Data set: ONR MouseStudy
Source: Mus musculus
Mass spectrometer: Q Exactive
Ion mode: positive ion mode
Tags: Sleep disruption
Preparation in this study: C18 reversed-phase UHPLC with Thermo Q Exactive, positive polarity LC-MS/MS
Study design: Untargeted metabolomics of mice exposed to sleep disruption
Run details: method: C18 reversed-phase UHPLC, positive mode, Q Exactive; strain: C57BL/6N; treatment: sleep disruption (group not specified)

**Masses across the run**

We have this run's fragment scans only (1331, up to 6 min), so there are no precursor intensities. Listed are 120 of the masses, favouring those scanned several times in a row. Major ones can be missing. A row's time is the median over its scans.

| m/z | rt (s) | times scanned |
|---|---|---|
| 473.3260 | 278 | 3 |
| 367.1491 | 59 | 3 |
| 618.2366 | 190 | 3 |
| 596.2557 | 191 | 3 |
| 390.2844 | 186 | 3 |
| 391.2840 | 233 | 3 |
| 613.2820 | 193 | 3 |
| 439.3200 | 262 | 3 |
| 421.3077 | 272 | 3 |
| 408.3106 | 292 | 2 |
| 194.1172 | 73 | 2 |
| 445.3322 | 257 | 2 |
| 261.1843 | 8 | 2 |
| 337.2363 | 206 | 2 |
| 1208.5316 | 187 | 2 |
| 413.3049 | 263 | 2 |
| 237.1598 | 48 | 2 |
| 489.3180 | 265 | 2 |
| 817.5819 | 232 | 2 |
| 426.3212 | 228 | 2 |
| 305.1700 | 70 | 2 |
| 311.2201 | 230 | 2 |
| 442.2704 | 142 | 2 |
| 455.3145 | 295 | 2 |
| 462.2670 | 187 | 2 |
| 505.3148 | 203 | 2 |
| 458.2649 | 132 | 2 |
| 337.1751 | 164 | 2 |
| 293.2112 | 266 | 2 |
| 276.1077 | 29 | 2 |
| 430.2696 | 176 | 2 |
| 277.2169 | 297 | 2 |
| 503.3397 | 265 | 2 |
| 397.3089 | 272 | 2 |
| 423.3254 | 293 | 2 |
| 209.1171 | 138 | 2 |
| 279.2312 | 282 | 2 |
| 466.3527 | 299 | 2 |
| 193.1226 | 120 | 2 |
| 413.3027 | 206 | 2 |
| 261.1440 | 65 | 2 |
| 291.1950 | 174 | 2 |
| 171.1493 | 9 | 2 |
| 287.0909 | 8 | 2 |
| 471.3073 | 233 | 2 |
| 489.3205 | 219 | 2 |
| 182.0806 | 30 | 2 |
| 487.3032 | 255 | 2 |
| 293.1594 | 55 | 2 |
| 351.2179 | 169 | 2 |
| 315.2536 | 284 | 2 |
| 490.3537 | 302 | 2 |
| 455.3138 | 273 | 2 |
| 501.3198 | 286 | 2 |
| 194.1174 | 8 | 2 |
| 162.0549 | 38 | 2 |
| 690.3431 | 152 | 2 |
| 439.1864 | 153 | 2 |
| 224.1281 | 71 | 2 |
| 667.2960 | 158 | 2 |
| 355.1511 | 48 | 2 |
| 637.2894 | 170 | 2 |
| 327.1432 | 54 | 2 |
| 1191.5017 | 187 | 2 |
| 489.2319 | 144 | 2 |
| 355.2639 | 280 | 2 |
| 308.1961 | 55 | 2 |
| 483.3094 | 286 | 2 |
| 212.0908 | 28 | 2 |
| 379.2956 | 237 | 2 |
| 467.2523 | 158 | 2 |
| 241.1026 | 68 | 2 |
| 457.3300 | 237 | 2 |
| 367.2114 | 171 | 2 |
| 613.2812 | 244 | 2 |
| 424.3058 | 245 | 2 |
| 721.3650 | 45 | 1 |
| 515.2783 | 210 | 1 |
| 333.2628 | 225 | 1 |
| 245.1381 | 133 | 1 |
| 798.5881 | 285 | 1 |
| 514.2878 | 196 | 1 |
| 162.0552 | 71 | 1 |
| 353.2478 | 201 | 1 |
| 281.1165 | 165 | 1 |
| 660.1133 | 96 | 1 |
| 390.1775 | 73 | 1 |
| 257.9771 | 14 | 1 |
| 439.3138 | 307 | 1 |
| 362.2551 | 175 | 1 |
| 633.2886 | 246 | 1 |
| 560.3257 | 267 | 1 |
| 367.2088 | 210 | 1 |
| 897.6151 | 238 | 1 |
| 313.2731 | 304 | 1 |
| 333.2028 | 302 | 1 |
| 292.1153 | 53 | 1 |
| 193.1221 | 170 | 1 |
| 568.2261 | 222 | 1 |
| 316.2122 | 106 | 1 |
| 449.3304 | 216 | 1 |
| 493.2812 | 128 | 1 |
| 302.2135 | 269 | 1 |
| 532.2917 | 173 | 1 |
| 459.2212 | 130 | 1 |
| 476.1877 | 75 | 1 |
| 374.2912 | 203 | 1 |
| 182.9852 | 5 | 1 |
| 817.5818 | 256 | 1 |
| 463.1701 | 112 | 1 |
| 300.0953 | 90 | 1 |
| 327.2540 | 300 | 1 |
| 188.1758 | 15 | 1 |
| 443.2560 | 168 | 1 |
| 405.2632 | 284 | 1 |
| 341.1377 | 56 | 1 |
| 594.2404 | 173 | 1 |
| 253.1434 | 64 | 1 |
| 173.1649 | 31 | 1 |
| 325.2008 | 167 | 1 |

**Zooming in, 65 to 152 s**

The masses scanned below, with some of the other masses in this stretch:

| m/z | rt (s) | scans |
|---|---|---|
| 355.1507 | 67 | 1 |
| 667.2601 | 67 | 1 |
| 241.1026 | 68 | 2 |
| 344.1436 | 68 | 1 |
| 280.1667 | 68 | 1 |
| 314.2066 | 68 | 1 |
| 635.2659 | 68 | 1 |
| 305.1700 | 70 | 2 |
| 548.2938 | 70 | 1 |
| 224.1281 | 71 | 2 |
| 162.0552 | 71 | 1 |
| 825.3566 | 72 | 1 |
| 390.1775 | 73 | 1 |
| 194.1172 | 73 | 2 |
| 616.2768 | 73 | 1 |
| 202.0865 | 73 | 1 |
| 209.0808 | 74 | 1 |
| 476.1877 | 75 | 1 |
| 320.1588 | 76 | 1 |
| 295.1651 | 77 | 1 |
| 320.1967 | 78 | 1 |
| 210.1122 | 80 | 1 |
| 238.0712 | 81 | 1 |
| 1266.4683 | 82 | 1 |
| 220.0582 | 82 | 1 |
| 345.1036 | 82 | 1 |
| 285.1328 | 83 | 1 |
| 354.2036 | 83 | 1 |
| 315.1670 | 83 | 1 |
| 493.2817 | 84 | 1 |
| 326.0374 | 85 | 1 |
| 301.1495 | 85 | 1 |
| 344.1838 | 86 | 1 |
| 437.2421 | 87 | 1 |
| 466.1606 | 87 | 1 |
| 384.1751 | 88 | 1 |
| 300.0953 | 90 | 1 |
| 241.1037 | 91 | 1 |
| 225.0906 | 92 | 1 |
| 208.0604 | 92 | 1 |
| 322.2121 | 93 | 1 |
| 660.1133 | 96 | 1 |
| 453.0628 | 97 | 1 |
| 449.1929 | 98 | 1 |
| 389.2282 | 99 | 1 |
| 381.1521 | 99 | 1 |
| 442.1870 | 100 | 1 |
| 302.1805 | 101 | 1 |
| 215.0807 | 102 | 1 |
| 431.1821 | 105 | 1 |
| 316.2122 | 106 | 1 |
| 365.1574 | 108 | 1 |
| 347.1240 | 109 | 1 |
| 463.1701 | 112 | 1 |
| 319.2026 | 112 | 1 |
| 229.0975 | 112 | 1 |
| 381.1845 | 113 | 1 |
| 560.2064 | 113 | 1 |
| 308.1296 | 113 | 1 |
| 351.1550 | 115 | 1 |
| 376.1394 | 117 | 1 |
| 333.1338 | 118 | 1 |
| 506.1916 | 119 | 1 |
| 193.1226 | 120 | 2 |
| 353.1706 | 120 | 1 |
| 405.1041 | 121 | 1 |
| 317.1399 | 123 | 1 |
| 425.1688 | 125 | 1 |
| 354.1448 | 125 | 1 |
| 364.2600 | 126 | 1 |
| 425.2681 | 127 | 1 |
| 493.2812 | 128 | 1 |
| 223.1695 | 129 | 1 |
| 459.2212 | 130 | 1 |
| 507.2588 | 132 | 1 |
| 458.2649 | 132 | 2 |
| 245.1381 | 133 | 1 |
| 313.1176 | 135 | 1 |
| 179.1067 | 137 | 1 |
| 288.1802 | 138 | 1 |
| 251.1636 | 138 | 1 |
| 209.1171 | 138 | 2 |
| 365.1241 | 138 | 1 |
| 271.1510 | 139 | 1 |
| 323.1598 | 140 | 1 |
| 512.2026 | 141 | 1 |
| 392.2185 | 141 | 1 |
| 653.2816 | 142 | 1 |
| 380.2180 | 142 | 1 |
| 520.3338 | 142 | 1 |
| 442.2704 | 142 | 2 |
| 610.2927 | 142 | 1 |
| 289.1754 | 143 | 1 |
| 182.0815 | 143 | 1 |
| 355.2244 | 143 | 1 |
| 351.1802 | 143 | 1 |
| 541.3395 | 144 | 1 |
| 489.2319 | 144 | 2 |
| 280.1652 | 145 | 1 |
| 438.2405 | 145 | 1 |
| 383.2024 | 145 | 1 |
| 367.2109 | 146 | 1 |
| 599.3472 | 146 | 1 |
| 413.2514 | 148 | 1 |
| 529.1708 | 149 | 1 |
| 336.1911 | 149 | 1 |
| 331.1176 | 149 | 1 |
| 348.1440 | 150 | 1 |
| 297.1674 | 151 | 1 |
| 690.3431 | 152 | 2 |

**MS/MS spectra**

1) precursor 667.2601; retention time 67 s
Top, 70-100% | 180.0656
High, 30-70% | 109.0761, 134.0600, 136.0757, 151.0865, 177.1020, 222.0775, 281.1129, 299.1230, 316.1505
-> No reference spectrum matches. No confident formula. Low-mass fragments fit 109.0761 C6H9N2+.

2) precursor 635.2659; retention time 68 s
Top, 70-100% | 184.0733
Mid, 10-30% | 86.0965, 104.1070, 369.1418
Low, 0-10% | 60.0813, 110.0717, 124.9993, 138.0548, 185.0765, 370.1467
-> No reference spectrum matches. No confident formula. Low-mass fragments fit 104.1070 C5H14NO+, 86.0965 C5H12N+.

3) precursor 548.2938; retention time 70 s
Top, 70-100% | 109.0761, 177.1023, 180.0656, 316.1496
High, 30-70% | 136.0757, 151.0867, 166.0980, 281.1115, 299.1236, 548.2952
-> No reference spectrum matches. No confident formula. Low-mass fragments fit 109.0761 C6H9N2+.

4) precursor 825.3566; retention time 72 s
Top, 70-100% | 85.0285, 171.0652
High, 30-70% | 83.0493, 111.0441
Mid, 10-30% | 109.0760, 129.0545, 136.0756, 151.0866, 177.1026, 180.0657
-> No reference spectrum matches. No confident formula. Low-mass fragments fit 109.0760 C6H9N2+, 85.0285 C4H5O2+.

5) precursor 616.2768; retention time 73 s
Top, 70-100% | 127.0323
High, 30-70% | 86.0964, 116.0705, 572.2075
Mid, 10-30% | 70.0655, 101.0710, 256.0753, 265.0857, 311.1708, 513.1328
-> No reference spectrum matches. No confident formula. Low-mass fragments fit 116.0705 C5H10NO2+, 101.0710 C4H9N2O+, 86.0964 C5H12N+, 70.0655 C4H8N+.

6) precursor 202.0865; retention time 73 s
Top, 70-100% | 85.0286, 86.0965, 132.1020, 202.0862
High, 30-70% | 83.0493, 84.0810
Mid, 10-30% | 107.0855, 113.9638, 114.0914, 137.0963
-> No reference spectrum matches. No confident formula. Low-mass fragments fit 107.0855 C8H11+.

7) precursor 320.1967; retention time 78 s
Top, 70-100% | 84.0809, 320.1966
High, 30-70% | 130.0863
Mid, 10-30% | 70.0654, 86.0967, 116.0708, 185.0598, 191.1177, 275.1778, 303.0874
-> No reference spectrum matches. Candidate ion formulas, none certain: C17H26N3O3+ 0.22. Low-mass fragments fit 116.0708 C5H10NO2+, 86.0967 C5H12N+, 84.0809 C5H10N+, 70.0654 C4H8N+.

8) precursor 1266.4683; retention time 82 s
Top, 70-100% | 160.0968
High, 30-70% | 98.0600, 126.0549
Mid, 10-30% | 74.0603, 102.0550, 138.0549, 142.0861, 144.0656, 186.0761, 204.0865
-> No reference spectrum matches. No confident formula. Low-mass fragments fit 144.0656 C6H10NO3+, 102.0550 C4H8NO2+, 74.0603 C3H8NO+.

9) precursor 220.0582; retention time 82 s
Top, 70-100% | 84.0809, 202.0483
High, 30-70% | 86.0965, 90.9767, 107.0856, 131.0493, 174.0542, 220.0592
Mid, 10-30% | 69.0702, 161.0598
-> Ion formula probably C9H11NNaO4+. Another ion of the same compound would help confirm this.
Fragment ions:
  m/z 220.0592 C9H11NNaO4+ precursor
  m/z 202.0483 C9H9NNaO3+
  m/z 131.0493 C9H7O+
  m/z 107.0856 C8H11+
  m/z 84.0809 C5H10N+
  m/z 69.0702 C5H9+

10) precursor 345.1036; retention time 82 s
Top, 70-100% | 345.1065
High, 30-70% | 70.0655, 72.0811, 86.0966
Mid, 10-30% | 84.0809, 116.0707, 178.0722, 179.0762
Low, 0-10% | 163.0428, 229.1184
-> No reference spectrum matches. Candidate ion formulas, none certain: C12H17N4O8+ 0.68. If right, neutral C12H16N4O8, [M+H]+. Under C12H17N4O8+: peaks explained: 229.1184 C10H17N2O4+, 178.0722 C6H12NO5+, 116.0707 C5H10NO2+, 86.0966 C5H12N+, 84.0809 C5H10N+, 72.0811 C4H10N+, 70.0655 C4H8N+.

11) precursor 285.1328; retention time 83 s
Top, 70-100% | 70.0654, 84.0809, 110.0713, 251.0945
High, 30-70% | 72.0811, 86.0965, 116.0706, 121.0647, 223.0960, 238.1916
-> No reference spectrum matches. No confident formula. Low-mass fragments fit 116.0706 C5H10NO2+, 86.0965 C5H12N+, 84.0809 C5H10N+, 72.0811 C4H10N+, 70.0654 C4H8N+.

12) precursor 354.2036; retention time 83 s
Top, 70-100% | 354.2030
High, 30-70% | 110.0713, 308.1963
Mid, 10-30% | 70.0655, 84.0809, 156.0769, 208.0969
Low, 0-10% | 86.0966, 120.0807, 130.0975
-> C17H28N3O5+; most likely C17H27N3O5 as [M+H]+. No structure assigned.
Fragment ions:
  m/z 354.2030 C17H28N3O5+ precursor
  m/z 308.1963 C16H26N3O3+
  m/z 208.0969 C11H14NO3+
  m/z 156.0769 C6H10N3O2+
  m/z 130.0975 C5H12N3O+
  m/z 120.0807 C8H10N+
  m/z 110.0713 C5H8N3+
  m/z 86.0966 C5H12N+
  m/z 84.0809 C5H10N+
  m/z 70.0655 C4H8N+

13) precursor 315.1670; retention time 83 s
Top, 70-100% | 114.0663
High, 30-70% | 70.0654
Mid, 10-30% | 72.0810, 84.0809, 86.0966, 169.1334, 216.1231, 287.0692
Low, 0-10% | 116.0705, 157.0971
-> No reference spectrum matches. Candidate ion formulas, none certain: C13H23N4O5+ 0.52. If right, neutral C13H22N4O5, [M+H]+. Under C13H23N4O5+: fragments: 216.1231 C10H18NO4+, 169.1334 C9H17N2O+, 157.0971 C7H13N2O2+, 114.0663 C4H8N3O+, 86.0966 C5H12N+, 84.0809 C5H10N+, 72.0810 C4H10N+, 70.0654 C4H8N+.

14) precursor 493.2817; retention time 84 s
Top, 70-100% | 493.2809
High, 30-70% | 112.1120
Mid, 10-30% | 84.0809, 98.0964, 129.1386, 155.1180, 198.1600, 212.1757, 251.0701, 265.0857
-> Tentatively O=C1CC2NCCCNCCCCN(CCCN1)C(=O)C1c3c(cccc32)OC1c1ccc(O)cc1 or a related isomer (C28H36N4O4, [M+H]+).
Fragment ions:
  m/z 493.2809 C28H37N4O4+ precursor
  m/z 265.0857 C17H13O3+
  m/z 251.0701 C16H11O3+
  m/z 212.1757 C11H22N3O+
  m/z 198.1600 C10H20N3O+
  m/z 155.1180 C8H15N2O+
  m/z 129.1386 C7H17N2+
  m/z 112.1120 C7H14N+
  m/z 98.0964 C6H12N+
  m/z 84.0809 C5H10N+

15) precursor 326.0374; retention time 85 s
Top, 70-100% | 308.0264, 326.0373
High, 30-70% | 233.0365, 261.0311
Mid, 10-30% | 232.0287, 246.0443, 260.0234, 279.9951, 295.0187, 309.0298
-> [M+H]+ of C11H11N5O3S2, probably Urothion, CSc1c(C(O)CO)sc2nc3nc(N)[nH]c(=O)c3nc12.
Ranked candidates for C11H11N5O3S2 [M+H]+:
  Urothion, CSc1c(C(O)CO)sc2nc3nc(N)[nH]c(=O)c3nc12, p=77%
  other, p=23%
Fragment ions:
  m/z 326.0373 C11H12N5O3S2+ precursor
  m/z 308.0264 C11H10N5O2S2+
  m/z 295.0187 C10H9N5O2S2+•
  m/z 279.9951 C9H6N5O2S2+
  m/z 261.0311 C10H7N5O2S+•
  m/z 260.0234 C10H6N5O2S+
  m/z 246.0443 C10H8N5OS+
  m/z 232.0287 C9H6N5OS+

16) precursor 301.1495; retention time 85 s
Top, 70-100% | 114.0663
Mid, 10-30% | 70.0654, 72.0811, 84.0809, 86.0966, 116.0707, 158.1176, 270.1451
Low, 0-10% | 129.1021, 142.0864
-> C12H21N4O5+; most likely C12H20N4O5 as [M+H]+. No structure assigned. A better scan would help confirm this.
Fragment ions:
  m/z 158.1176 C8H16NO2+
  m/z 142.0864 C7H12NO2+
  m/z 129.1021 C6H13N2O+
  m/z 114.0663 C4H8N3O+
  m/z 86.0966 C5H12N+
  m/z 84.0809 C5H10N+
  m/z 72.0811 C4H10N+
  m/z 70.0654 C4H8N+

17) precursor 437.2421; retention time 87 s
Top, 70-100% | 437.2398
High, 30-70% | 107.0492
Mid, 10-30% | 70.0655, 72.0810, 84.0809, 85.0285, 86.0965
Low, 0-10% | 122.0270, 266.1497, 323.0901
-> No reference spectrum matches. No confident formula. Low-mass fragments fit 86.0965 C5H12N+, 85.0285 C4H5O2+, 84.0809 C5H10N+, 72.0810 C4H10N+, 70.0655 C4H8N+.

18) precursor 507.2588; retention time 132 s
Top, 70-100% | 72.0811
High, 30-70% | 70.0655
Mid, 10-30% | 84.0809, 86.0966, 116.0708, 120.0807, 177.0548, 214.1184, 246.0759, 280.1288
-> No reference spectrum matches. No confident formula. Low-mass fragments fit 120.0807 C8H10N+, 116.0708 C5H10NO2+, 86.0966 C5H12N+, 84.0809 C5H10N+, 72.0811 C4H10N+, 70.0655 C4H8N+.

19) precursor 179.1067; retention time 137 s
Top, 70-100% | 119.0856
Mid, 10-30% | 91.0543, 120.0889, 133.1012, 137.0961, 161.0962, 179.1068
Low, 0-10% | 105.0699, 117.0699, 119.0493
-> C11H15O2+; most likely C11H14O2 as [M+H]+. No structure assigned.
Fragment ions:
  m/z 179.1068 C11H15O2+ precursor
  m/z 161.0962 C11H13O+
  m/z 137.0961 C9H13O+
  m/z 119.0856 C9H11+
  m/z 117.0699 C9H9+
  m/z 105.0699 C8H9+
  m/z 91.0543 C7H7+

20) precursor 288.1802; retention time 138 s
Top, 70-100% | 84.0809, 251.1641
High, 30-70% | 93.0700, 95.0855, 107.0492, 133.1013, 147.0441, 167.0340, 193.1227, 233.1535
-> Ion formula probably C14H26NO5+.
Fragment ions:
  m/z 193.1227 C12H17O2+
  m/z 147.0441 C9H7O2+
  m/z 107.0492 C7H7O+
  m/z 95.0855 C7H11+
  m/z 93.0700 C7H9+

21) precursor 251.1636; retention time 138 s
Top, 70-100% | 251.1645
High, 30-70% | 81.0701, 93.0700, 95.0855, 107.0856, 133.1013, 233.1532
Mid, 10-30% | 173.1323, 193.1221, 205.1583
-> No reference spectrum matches. No confident formula. Precursor loses H2O to 233.1532, CH2O2 to 205.1583. Low-mass fragments fit 173.1323 C13H17+, 107.0856 C8H11+, 95.0855 C7H11+, 93.0700 C7H9+, 81.0701 C6H9+.

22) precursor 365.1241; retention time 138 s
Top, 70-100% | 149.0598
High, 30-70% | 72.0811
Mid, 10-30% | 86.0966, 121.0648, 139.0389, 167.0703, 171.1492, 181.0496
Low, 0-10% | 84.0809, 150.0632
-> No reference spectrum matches. No confident formula. Low-mass fragments fit 86.0966 C5H12N+, 84.0809 C5H10N+, 72.0811 C4H10N+.

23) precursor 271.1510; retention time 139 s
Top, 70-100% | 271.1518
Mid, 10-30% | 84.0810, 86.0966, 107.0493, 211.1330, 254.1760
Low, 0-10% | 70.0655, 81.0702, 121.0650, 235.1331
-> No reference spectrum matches. No confident formula. Low-mass fragments fit 81.0702 C6H9+, 70.0655 C4H8N+.

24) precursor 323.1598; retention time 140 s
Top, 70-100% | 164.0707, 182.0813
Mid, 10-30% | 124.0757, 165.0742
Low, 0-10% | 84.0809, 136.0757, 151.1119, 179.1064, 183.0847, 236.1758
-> Ion formula probably C16H23N2O5+.
Fragment ions:
  m/z 182.0813 C9H12NO3+
  m/z 164.0707 C9H10NO2+
  m/z 136.0757 C8H10NO+
  m/z 124.0757 C7H10NO+

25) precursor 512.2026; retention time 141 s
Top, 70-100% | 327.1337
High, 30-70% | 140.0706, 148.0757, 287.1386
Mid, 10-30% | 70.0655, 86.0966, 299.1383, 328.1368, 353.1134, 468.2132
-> Ion formula probably C26H30N3O8+.
Fragment ions:
  m/z 468.2132 C25H30N3O6+
  m/z 353.1134 C19H17N2O5+
  m/z 327.1337 C18H19N2O4+
  m/z 299.1383 C17H19N2O3+
  m/z 287.1386 C16H19N2O3+
  m/z 148.0757 C9H10NO+
  m/z 140.0706 C7H10NO2+
  m/z 86.0966 C5H12N+
  m/z 70.0655 C4H8N+

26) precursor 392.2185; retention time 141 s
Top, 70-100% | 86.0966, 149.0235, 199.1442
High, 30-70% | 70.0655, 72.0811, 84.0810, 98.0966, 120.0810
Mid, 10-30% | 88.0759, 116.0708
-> Ion formula probably C20H30N3O5+.
Fragment ions:
  m/z 199.1442 C10H19N2O2+
  m/z 149.0235 C8H5O3+
  m/z 120.0810 C8H10N+
  m/z 116.0708 C5H10NO2+
  m/z 98.0966 C6H12N+
  m/z 88.0759 C4H10NO+
  m/z 86.0966 C5H12N+
  m/z 84.0810 C5H10N+
  m/z 72.0811 C4H10N+
  m/z 70.0655 C4H8N+

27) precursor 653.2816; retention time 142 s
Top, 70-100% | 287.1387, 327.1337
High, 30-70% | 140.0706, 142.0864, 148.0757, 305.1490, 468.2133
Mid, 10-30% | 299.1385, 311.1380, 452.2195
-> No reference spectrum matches. Candidate ion formulas, none certain: C36H40F3N2O6+ 0.36.

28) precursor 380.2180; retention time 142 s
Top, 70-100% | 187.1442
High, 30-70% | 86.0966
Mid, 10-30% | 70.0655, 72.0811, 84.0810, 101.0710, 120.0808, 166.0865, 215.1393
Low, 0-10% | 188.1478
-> Tentatively Thr-Ile-Phe, CCC(C)C(NC(=O)C(N)C(C)O)C(=O)NC(Cc1ccccc1)C(=O)O or a related isomer (C19H29N3O5, [M+H]+). Likely class: Polypeptides.
Fragment ions:
  m/z 215.1393 C10H19N2O3+
  m/z 187.1442 C9H19N2O2+
  m/z 166.0865 C9H12NO2+
  m/z 120.0808 C8H10N+
  m/z 101.0710 C4H9N2O+
  m/z 86.0966 C5H12N+
  m/z 84.0810 C5H10N+
  m/z 72.0811 C4H10N+
  m/z 70.0655 C4H8N+

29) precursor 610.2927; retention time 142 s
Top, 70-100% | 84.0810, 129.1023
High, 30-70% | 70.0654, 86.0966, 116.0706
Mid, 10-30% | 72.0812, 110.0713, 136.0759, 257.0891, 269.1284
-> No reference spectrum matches. No confident formula. Low-mass fragments fit 116.0706 C5H10NO2+, 86.0966 C5H12N+, 84.0810 C5H10N+, 72.0812 C4H10N+, 70.0654 C4H8N+.

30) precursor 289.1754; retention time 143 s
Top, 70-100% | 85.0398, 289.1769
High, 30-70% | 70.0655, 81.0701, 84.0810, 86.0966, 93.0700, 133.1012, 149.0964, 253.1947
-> Ion formula probably C13H25N2O5+. This spectrum alone may not be enough to confirm it.
Fragment ions:
  m/z 289.1769 C13H25N2O5+ precursor
  m/z 149.0964 C10H13O+
  m/z 93.0700 C7H9+
  m/z 86.0966 C5H12N+
  m/z 85.0398 C3H5N2O+
  m/z 84.0810 C5H10N+
  m/z 81.0701 C6H9+
  m/z 70.0655 C4H8N+

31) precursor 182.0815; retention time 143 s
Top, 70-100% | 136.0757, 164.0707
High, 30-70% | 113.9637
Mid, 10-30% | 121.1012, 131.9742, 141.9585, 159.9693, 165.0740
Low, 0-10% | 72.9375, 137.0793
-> C9H12NO3+; most likely C9H11NO3 as [M+H]+. No structure assigned.
Fragment ions:
  m/z 164.0707 C9H10NO2+
  m/z 136.0757 C8H10NO+

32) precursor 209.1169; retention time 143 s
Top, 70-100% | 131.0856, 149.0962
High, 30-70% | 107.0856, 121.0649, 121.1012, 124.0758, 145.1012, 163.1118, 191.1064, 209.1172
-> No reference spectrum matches. No confident formula. Precursor loses H2O to 191.1064, CH2O2 to 163.1118, C2H4O2 to 149.0962, CH2O2 + H2O to 145.1012. Low-mass fragments fit 145.1012 C11H13+, 131.0856 C10H11+, 107.0856 C8H11+.

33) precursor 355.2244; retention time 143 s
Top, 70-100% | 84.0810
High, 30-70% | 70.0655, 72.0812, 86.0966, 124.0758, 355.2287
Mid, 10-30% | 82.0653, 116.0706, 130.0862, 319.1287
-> Ion formula probably C18H31N2O5+. A better scan would help confirm this.
Fragment ions:
  m/z 130.0862 C6H12NO2+
  m/z 124.0758 C7H10NO+
  m/z 116.0706 C5H10NO2+
  m/z 86.0966 C5H12N+
  m/z 84.0810 C5H10N+
  m/z 82.0653 C5H8N+
  m/z 72.0812 C4H10N+
  m/z 70.0655 C4H8N+

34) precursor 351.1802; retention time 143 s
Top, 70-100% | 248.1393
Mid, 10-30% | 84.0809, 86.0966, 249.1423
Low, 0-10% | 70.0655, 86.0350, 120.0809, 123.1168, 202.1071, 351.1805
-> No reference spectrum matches. No confident formula. Low-mass fragments fit 123.1168 C9H15+, 120.0809 C8H10N+, 86.0966 C5H12N+, 84.0809 C5H10N+, 70.0655 C4H8N+.

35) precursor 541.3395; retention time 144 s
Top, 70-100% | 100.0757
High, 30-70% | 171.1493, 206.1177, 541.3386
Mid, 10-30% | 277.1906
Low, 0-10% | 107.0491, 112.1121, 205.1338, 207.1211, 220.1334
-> C30H45N4O5+; most likely C30H44N4O5 as [M+H]+. No structure assigned.
Ranked candidates for C30H44N4O5 [M+H]+:
  CC(=O)NCCCNCCCCN(CCCNC(=O)CCc1ccc(O)cc1)C(=O)CCc1ccc(O)cc1 (in silico), p=20%
  other, p=80%
Fragment ions:
  m/z 541.3386 C30H45N4O5+ precursor
  m/z 277.1906 C16H25N2O2+
  m/z 220.1334 C13H18NO2+
  m/z 206.1177 C12H16NO2+
  m/z 205.1338 C12H17N2O+
  m/z 171.1493 C9H19N2O+
  m/z 112.1121 C7H14N+
  m/z 107.0491 C7H7O+
  m/z 100.0757 C5H10NO+

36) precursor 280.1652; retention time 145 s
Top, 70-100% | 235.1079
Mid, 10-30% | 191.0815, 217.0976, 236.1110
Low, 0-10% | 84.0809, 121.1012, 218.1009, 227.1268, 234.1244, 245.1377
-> Ion formula probably C14H22N3O3+.
Fragment ions:
  m/z 235.1079 C12H15N2O3+
  m/z 234.1244 C12H16N3O2+
  m/z 217.0976 C12H13N2O2+
  m/z 191.0815 C10H11N2O2+
  m/z 84.0809 C5H10N+

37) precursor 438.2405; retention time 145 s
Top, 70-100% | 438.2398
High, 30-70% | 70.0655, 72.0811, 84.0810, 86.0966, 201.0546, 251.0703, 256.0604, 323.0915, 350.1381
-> C25H32N3O4+; most likely C25H31N3O4 as [M+H]+. No structure assigned. A better scan would help confirm this.
Ranked candidates for C25H31N3O4 [M+H]+:
  Lunarine, O=C1CCC23C=CC(=O)NCCCCNCCCNC(=O)C=Cc4ccc(c2c4)OC3C1, p=17%
  Dicoumaroyl Spermidine, O=C(C=Cc1ccc(O)cc1)NCCCCNCCCNC(=O)C=Cc1ccc(O)cc1, p=13%
  O=C1CCC23C=CC(=O)NCCCNCCCCNC(=O)C=Cc4ccc(c2c4)OC3C1, p=3%
  other, p=67%
Fragment ions:
  m/z 438.2398 C25H32N3O4+ precursor
  m/z 350.1381 C21H20NO4+
  m/z 256.0604 C14H10NO4+
  m/z 251.0703 C16H11O3+
  m/z 201.0546 C12H9O3+
  m/z 86.0966 C5H12N+
  m/z 84.0810 C5H10N+
  m/z 72.0811 C4H10N+
  m/z 70.0655 C4H8N+

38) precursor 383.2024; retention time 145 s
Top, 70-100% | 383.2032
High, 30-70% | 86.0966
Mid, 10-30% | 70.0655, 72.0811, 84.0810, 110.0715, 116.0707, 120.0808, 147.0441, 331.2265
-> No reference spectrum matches. Candidate ion formulas, none certain: C15H31N2O9+ 0.49. Low-mass fragments fit 120.0808 C8H10N+, 116.0707 C5H10NO2+, 86.0966 C5H12N+, 84.0810 C5H10N+, 72.0811 C4H10N+, 70.0655 C4H8N+.

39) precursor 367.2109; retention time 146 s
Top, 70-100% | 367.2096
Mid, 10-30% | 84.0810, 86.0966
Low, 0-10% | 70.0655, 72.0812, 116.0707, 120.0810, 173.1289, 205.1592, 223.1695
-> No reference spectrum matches. No confident formula. Precursor loses C6H10O5 to 205.1592. Low-mass fragments fit 120.0810 C8H10N+, 116.0707 C5H10NO2+, 86.0966 C5H12N+, 84.0810 C5H10N+, 72.0812 C4H10N+, 70.0655 C4H8N+.

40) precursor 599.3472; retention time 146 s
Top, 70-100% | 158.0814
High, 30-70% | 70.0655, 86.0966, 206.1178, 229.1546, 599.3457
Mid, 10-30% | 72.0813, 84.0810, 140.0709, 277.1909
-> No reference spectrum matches. Candidate ion formulas, none certain: C37H47N2O5+ 0.49. Low-mass fragments fit 86.0966 C5H12N+, 84.0810 C5H10N+, 72.0813 C4H10N+, 70.0655 C4H8N+.

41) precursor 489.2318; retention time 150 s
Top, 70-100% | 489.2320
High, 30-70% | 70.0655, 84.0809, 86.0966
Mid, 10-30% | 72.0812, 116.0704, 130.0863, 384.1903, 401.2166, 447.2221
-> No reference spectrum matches. No confident formula. Precursor loses C2H2O to 447.2221. Low-mass fragments fit 116.0704 C5H10NO2+, 86.0966 C5H12N+, 84.0809 C5H10N+, 72.0812 C4H10N+, 70.0655 C4H8N+.

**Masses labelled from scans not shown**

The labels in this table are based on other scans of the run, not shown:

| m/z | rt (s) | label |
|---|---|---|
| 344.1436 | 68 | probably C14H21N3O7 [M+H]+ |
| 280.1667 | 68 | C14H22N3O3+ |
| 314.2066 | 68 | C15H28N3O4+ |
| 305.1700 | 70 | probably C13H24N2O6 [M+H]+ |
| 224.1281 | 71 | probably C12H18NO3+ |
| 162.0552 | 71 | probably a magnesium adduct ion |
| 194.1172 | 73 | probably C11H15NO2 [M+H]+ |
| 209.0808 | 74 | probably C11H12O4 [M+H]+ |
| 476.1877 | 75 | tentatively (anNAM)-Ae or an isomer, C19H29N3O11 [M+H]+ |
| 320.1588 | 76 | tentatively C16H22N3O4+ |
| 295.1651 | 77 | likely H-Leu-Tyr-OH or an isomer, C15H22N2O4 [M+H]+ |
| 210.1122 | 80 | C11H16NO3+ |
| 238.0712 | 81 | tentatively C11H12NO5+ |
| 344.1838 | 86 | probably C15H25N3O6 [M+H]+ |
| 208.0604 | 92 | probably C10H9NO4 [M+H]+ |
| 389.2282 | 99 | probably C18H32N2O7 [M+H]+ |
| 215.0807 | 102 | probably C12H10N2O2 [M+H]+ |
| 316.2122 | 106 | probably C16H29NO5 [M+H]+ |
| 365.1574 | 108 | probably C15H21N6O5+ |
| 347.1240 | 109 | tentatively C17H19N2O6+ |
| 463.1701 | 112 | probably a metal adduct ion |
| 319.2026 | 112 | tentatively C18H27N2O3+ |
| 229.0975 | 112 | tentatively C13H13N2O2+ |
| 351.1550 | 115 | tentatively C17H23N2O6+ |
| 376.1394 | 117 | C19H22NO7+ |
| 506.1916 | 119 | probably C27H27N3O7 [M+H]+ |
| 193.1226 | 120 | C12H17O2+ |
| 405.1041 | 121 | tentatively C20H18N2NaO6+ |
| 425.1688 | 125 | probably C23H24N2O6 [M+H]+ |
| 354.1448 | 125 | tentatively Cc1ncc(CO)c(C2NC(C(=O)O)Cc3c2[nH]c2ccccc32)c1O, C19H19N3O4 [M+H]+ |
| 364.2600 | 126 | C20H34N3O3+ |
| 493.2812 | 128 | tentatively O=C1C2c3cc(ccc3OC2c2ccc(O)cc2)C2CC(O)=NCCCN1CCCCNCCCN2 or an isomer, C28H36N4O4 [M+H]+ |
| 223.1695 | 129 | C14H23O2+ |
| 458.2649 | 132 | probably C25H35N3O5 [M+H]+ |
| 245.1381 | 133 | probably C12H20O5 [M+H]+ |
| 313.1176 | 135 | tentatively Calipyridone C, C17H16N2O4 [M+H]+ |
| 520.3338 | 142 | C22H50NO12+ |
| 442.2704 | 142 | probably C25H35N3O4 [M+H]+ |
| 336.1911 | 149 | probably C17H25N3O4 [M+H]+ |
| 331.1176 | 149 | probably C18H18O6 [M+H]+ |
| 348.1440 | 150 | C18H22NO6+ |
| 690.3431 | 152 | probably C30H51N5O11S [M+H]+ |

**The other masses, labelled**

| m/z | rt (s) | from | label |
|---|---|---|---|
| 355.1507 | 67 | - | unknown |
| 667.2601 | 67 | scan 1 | unknown |
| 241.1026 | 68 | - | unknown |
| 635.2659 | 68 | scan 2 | unknown |
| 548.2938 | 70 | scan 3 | unknown |
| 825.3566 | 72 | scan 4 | unknown |
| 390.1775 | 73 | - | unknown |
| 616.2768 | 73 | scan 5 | unknown |
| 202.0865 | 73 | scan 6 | unknown |
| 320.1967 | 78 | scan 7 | unknown |
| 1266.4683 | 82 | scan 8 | unknown |
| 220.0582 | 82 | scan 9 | tentatively C9H11NNaO4+ |
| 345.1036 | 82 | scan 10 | unknown |
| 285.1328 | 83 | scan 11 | unknown |
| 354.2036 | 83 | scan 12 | probably C17H27N3O5 [M+H]+ |
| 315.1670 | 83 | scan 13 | unknown |
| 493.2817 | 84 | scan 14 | tentatively O=C1CC2NCCCNCCCCN(CCCN1)C(=O)C1c3c(cccc32)OC1c1ccc(O)cc1 or an isomer, C28H36N4O4 [M+H]+ |
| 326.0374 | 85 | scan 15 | likely Urothion, C11H11N5O3S2 [M+H]+ |
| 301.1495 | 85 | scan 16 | probably C12H20N4O5 [M+H]+ |
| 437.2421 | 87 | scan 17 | unknown |
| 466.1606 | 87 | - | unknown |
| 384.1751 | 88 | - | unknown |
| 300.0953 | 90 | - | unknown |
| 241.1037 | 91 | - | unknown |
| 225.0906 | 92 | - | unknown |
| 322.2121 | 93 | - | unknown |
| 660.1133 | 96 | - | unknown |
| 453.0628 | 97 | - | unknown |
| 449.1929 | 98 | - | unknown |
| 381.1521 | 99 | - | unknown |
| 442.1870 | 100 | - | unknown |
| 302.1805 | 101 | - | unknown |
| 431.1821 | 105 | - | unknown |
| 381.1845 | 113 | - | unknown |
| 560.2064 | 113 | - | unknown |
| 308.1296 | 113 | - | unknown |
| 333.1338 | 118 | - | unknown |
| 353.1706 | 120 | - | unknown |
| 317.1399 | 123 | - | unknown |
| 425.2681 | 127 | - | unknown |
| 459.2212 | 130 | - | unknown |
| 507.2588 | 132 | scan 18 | unknown |
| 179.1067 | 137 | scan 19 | probably C11H14O2 [M+H]+ |
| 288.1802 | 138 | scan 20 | tentatively C14H26NO5+ |
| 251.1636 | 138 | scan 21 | unknown |
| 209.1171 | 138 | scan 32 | unknown |
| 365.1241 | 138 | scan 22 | unknown |
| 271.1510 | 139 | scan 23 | unknown |
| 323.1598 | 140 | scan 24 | tentatively C16H23N2O5+ |
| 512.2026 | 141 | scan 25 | tentatively C26H30N3O8+ |
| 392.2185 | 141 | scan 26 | tentatively C20H30N3O5+ |
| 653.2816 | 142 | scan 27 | unknown |
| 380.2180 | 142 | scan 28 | tentatively Thr-Ile-Phe or an isomer, C19H29N3O5 [M+H]+ |
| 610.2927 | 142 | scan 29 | unknown |
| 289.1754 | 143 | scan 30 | tentatively C13H25N2O5+ |
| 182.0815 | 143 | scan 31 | probably C9H11NO3 [M+H]+ |
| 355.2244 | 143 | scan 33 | tentatively C18H31N2O5+ |
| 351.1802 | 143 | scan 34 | unknown |
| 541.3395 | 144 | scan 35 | probably C30H44N4O5 [M+H]+ |
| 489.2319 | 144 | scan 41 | unknown |
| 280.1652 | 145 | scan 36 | tentatively C14H22N3O3+ |
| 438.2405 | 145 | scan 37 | probably C25H31N3O4 [M+H]+ |
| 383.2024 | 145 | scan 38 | unknown |
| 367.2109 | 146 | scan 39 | unknown |
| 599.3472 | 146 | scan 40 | unknown |
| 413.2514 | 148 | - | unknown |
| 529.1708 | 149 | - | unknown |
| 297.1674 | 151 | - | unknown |